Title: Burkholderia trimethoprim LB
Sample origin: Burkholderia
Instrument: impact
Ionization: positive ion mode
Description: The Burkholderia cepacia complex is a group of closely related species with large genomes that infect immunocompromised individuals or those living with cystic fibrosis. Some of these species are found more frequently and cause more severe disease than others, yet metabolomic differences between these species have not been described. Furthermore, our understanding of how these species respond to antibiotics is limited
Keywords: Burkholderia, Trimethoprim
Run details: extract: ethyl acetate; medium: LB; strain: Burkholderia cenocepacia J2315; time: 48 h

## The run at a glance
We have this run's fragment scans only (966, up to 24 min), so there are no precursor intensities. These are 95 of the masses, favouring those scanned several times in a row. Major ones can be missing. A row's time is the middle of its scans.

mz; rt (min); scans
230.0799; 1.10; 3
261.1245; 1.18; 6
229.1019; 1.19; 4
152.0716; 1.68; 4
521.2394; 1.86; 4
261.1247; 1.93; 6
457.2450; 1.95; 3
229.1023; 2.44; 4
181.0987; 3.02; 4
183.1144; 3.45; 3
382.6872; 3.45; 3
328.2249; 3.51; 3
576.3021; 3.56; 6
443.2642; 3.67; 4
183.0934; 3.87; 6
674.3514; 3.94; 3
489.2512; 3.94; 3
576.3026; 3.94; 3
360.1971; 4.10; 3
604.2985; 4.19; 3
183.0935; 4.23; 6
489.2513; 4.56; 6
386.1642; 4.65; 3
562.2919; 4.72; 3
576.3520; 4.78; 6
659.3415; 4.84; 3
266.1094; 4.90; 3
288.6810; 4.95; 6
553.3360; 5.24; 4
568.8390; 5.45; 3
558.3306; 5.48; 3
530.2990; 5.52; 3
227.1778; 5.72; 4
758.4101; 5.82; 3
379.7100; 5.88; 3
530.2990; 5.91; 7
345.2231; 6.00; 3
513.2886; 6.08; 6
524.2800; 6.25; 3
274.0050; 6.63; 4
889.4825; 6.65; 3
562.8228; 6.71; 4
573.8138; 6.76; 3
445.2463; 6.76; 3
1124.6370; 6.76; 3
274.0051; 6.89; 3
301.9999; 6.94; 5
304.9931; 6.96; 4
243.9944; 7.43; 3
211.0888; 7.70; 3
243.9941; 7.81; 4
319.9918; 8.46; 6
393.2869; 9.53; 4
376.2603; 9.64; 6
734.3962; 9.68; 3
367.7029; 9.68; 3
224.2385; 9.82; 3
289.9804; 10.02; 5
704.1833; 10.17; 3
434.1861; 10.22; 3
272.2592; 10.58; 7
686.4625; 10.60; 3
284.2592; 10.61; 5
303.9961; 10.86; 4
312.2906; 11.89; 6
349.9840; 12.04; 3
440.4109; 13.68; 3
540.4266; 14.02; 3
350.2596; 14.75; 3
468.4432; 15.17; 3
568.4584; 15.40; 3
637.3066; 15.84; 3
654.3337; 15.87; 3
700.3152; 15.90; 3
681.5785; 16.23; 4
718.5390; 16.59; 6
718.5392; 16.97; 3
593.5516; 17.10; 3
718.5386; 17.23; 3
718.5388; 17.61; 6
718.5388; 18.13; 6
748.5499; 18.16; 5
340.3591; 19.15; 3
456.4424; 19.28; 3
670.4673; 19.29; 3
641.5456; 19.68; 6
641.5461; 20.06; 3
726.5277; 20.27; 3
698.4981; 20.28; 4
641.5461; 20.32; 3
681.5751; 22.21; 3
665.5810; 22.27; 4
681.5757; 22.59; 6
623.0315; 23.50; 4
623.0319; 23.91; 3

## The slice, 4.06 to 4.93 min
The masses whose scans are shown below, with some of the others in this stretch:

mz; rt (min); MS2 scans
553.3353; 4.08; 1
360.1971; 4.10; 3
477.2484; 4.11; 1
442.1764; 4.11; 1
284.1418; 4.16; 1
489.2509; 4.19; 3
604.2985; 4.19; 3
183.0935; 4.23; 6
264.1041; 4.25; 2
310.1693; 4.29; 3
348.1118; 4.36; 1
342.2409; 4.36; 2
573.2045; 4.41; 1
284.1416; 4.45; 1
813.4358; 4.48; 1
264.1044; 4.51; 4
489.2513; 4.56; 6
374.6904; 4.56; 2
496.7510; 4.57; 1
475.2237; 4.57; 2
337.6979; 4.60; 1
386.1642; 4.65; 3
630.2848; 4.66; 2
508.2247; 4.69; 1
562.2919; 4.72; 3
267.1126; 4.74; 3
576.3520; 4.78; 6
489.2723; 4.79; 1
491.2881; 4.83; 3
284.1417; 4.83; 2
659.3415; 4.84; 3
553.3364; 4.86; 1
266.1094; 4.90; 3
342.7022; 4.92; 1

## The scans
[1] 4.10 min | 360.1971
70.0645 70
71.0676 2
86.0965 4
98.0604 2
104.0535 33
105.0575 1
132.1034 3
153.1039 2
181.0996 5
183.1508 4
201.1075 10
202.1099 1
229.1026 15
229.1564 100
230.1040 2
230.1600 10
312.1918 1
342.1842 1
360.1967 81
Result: Assigned ions: 229.1564 C11H21N2O3+, 104.0535 C4H10NS+, 70.0645 C4H8N+. Likely formula C16H29N3O4S ([M+H]+, ion C16H30N3O4S+). Class: Carboxylic acids and derivatives.
Possible structures for C16H29N3O4S [M+H]+ (probability): Met-Pro-Leu, CSCCC(N)C(=O)N1CCCC1C(=O)NC(CC(C)C)C(=O)O: 0.20; Met-Pro-Ile, CCC(C)C(NC(=O)C1CCCN1C(=O)C(N)CCSC)C(=O)O: 0.17; none of these: 0.63

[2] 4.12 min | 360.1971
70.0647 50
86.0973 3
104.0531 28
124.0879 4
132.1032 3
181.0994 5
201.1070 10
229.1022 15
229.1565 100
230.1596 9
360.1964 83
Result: Likely formula C16H29N3O4S ([M+H]+, ion C16H30N3O4S+).
Possible structures for C16H29N3O4S [M+H]+ (probability): Met-Pro-Leu, CSCCC(N)C(=O)N1CCCC1C(=O)NC(CC(C)C)C(=O)O: 0.20; Met-Pro-Ile, CCC(C)C(NC(=O)C1CCCN1C(=O)C(N)CCSC)C(=O)O: 0.17; none of these: 0.63

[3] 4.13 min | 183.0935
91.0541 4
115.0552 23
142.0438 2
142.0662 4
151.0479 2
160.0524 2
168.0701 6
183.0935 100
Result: Assigned ions: 142.0662 C10H8N+, 115.0552 C9H7+, 91.0541 C7H7+. Likely Harman, Cc1nccc2c1[nH]c1ccccc12 (C12H10N2, [M+H]+). Class: Harmala alkaloids.
Possible structures for C12H10N2 [M+H]+ (probability): Harman, Cc1nccc2c1[nH]c1ccccc12: 0.88; none of these: 0.12

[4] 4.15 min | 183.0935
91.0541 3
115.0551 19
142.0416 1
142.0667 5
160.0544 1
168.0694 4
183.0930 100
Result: Fragment formulas: 142.0667 C10H8N+, 115.0551 C9H7+. Likely Harman, Cc1nccc2c1[nH]c1ccccc12 (C12H10N2, [M+H]+). Class: Harmala alkaloids.
Possible structures for C12H10N2 [M+H]+ (probability): Harman, Cc1nccc2c1[nH]c1ccccc12: 0.90; none of these: 0.10

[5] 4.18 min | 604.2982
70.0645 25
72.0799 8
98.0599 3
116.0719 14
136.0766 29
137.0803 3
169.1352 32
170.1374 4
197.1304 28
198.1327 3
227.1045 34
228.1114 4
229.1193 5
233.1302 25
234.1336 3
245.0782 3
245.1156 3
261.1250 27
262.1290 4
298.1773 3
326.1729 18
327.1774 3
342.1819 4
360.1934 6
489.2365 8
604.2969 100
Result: Fragment formulas: 227.1045 C10H15N2O4+, 169.1352 C9H17N2O+, 136.0766 C8H10NO+. [M+H]+ of C29H41N5O9; probably beta-casochemotide-1, CC(C)C(NC(=O)C1CCCN1C(=O)C(N)Cc1ccc(O)cc1)C(=O)NC(CCC(=O)O)C(=O)N1CCCC1C(=O)O or a near isomer. Class: Polypeptides.

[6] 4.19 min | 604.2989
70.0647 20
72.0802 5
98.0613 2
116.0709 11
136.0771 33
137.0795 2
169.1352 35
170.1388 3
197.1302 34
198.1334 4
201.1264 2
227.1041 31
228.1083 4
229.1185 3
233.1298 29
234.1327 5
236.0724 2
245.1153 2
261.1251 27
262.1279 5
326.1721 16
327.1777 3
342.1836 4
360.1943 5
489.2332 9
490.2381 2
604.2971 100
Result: Assigned ions: 197.1302 C10H17N2O2+, 169.1352 C9H17N2O+. [M+H]+ of C29H41N5O9; probably beta-casochemotide-1, CC(C)C(NC(=O)C1CCCN1C(=O)C(N)Cc1ccc(O)cc1)C(=O)NC(CCC(=O)O)C(=O)N1CCCC1C(=O)O or a near isomer. Class: Polypeptides.

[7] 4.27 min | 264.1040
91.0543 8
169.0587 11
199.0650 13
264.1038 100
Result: Tentative composition C17H14NO2+. This scan alone may not settle the call.

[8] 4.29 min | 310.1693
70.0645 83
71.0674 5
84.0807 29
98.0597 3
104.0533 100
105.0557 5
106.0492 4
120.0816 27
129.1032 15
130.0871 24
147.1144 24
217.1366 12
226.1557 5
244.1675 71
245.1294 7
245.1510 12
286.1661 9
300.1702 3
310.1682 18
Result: Low-mass fragments fit 84.0807 C5H10N+, 70.0645 C4H8N+.

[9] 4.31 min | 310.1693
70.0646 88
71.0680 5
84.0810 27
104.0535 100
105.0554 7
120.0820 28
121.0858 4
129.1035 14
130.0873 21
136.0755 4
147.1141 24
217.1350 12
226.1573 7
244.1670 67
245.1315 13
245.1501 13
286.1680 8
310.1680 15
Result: Low-mass fragments fit 120.0820 C8H10N+, 84.0810 C5H10N+, 70.0646 C4H8N+.

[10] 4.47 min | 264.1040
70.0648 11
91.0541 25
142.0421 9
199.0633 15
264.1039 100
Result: Tentative composition C17H14NO2+.

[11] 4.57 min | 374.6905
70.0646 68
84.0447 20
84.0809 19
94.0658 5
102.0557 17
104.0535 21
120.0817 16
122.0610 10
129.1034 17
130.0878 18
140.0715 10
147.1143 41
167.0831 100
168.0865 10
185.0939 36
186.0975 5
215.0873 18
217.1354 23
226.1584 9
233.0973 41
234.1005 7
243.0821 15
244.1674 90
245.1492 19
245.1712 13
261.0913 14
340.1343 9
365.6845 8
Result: Low-mass fragments fit 102.0557 C4H8NO2+, 84.0809 C5H10N+, 70.0646 C4H8N+.

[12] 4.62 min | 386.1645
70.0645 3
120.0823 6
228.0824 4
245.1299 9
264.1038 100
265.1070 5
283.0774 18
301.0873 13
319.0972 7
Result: Tentative formulas, best first: C21H24NO6+, score 0.38.

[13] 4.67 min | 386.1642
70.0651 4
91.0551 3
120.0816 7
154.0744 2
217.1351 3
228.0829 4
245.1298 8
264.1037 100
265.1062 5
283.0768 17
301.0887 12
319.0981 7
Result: No annotation.

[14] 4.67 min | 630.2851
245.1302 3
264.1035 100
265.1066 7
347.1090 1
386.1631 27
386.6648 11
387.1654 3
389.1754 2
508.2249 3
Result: Tentative composition C25H45N5NaO10S+. Another ion of the same compound would help confirm this.

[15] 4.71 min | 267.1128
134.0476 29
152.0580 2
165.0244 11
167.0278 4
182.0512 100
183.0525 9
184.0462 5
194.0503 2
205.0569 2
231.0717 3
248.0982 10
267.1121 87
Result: Tentative composition C16H15N2O2+. Another ion of the same compound would help confirm this.

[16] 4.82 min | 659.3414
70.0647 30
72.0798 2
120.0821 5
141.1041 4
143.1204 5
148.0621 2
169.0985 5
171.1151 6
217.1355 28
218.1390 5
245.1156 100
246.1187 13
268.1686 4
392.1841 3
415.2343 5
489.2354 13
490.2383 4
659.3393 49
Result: Fragment formulas: 217.1355 C13H17N2O+, 171.1151 C8H15N2O2+, 70.0647 C4H8N+. [M+H]+ of C32H46N6O9; probably CC(NC(=O)C(N)C(C)C)C(=O)N1CCCC1C(=O)NC(Cc1ccccc1)C(=O)N1CCCC1C(=O)NC(CCC(=O)O)C(=O)O or a near isomer. Class: Carboxylic acids and derivatives.

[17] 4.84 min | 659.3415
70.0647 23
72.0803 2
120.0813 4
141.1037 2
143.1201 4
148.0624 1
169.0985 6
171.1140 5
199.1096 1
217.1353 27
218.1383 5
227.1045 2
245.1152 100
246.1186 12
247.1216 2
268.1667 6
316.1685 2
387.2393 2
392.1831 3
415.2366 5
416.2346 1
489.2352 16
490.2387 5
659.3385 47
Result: Peaks explained: 268.1667 C13H22N3O3+, 217.1353 C13H17N2O+, 169.0985 C8H13N2O2+, 70.0647 C4H8N+. [M+H]+ of C32H46N6O9; probably CC(NC(=O)C(N)C(C)C)C(=O)N1CCCC1C(=O)NC(Cc1ccccc1)C(=O)N1CCCC1C(=O)NC(CCC(=O)O)C(=O)O or a near isomer. Class: Carboxylic acids and derivatives.

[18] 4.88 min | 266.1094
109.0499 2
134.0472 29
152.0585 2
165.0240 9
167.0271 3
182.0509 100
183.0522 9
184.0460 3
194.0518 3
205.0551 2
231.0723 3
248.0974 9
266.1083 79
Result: Likely CSc1nc(NCC=C(C)CO)c2[nH]cnc2n1 (C11H15N5OS, [M+H]+). Class: Imidazopyrimidines.
Possible structures for C11H15N5OS [M+H]+ (probability): CSc1nc(NCC=C(C)CO)c2[nH]cnc2n1: 0.73; none of these: 0.27

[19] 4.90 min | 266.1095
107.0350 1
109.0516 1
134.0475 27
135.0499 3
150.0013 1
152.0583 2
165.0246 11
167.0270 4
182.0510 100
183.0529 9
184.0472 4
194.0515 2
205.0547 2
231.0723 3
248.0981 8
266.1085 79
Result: Fragment formulas: 182.0510 C6H8N5S+, 134.0475 C5H4N5+. Likely CSc1nc(NCC=C(C)CO)c2[nH]cnc2n1 (C11H15N5OS, [M+H]+). Class: Imidazopyrimidines.
Possible structures for C11H15N5OS [M+H]+ (probability): CSc1nc(NCC=C(C)CO)c2[nH]cnc2n1: 0.73; none of these: 0.27

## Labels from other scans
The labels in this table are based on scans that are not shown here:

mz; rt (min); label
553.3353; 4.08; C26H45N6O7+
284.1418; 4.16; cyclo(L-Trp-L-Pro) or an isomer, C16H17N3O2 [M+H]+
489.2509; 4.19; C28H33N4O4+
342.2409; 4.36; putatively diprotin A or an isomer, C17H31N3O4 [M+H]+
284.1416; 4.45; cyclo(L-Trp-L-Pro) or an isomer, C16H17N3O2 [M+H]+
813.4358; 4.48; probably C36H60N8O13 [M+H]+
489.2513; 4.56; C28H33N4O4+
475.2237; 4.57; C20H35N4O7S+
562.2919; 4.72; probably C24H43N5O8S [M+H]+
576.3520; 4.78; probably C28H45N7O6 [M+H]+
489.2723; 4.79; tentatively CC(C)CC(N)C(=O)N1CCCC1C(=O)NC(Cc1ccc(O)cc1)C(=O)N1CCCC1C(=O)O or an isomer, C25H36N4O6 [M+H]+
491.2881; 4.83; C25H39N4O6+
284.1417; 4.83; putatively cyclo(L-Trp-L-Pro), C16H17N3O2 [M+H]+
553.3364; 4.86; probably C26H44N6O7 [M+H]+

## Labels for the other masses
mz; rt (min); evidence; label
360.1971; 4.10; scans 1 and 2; probably C16H29N3O4S [M+H]+
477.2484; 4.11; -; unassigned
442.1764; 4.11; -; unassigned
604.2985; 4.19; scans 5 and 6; likely beta-casochemotide-1 or an isomer, C29H41N5O9 [M+H]+
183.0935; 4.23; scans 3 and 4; likely Harman, C12H10N2 [M+H]+
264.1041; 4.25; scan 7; tentatively C17H14NO2+
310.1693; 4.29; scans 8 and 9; unassigned
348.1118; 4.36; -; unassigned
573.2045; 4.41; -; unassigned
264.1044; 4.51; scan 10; tentatively C17H14NO2+
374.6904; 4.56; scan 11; unassigned
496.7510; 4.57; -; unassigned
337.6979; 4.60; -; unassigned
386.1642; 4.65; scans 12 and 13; unassigned
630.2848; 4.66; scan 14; tentatively C25H45N5NaO10S+
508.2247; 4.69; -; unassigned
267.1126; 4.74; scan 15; tentatively C16H15N2O2+
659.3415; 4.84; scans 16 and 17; likely CC(NC(=O)C(N)C(C)C)C(=O)N1CCCC1C(=O)NC(Cc1ccccc1)C(=O)N1CCCC1C(=O)NC(CCC(=O)O)C(=O)O or an isomer, C32H46N6O9 [M+H]+
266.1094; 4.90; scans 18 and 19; likely CSc1nc(NCC=C(C)CO)c2[nH]cnc2n1, C11H15N5OS [M+H]+
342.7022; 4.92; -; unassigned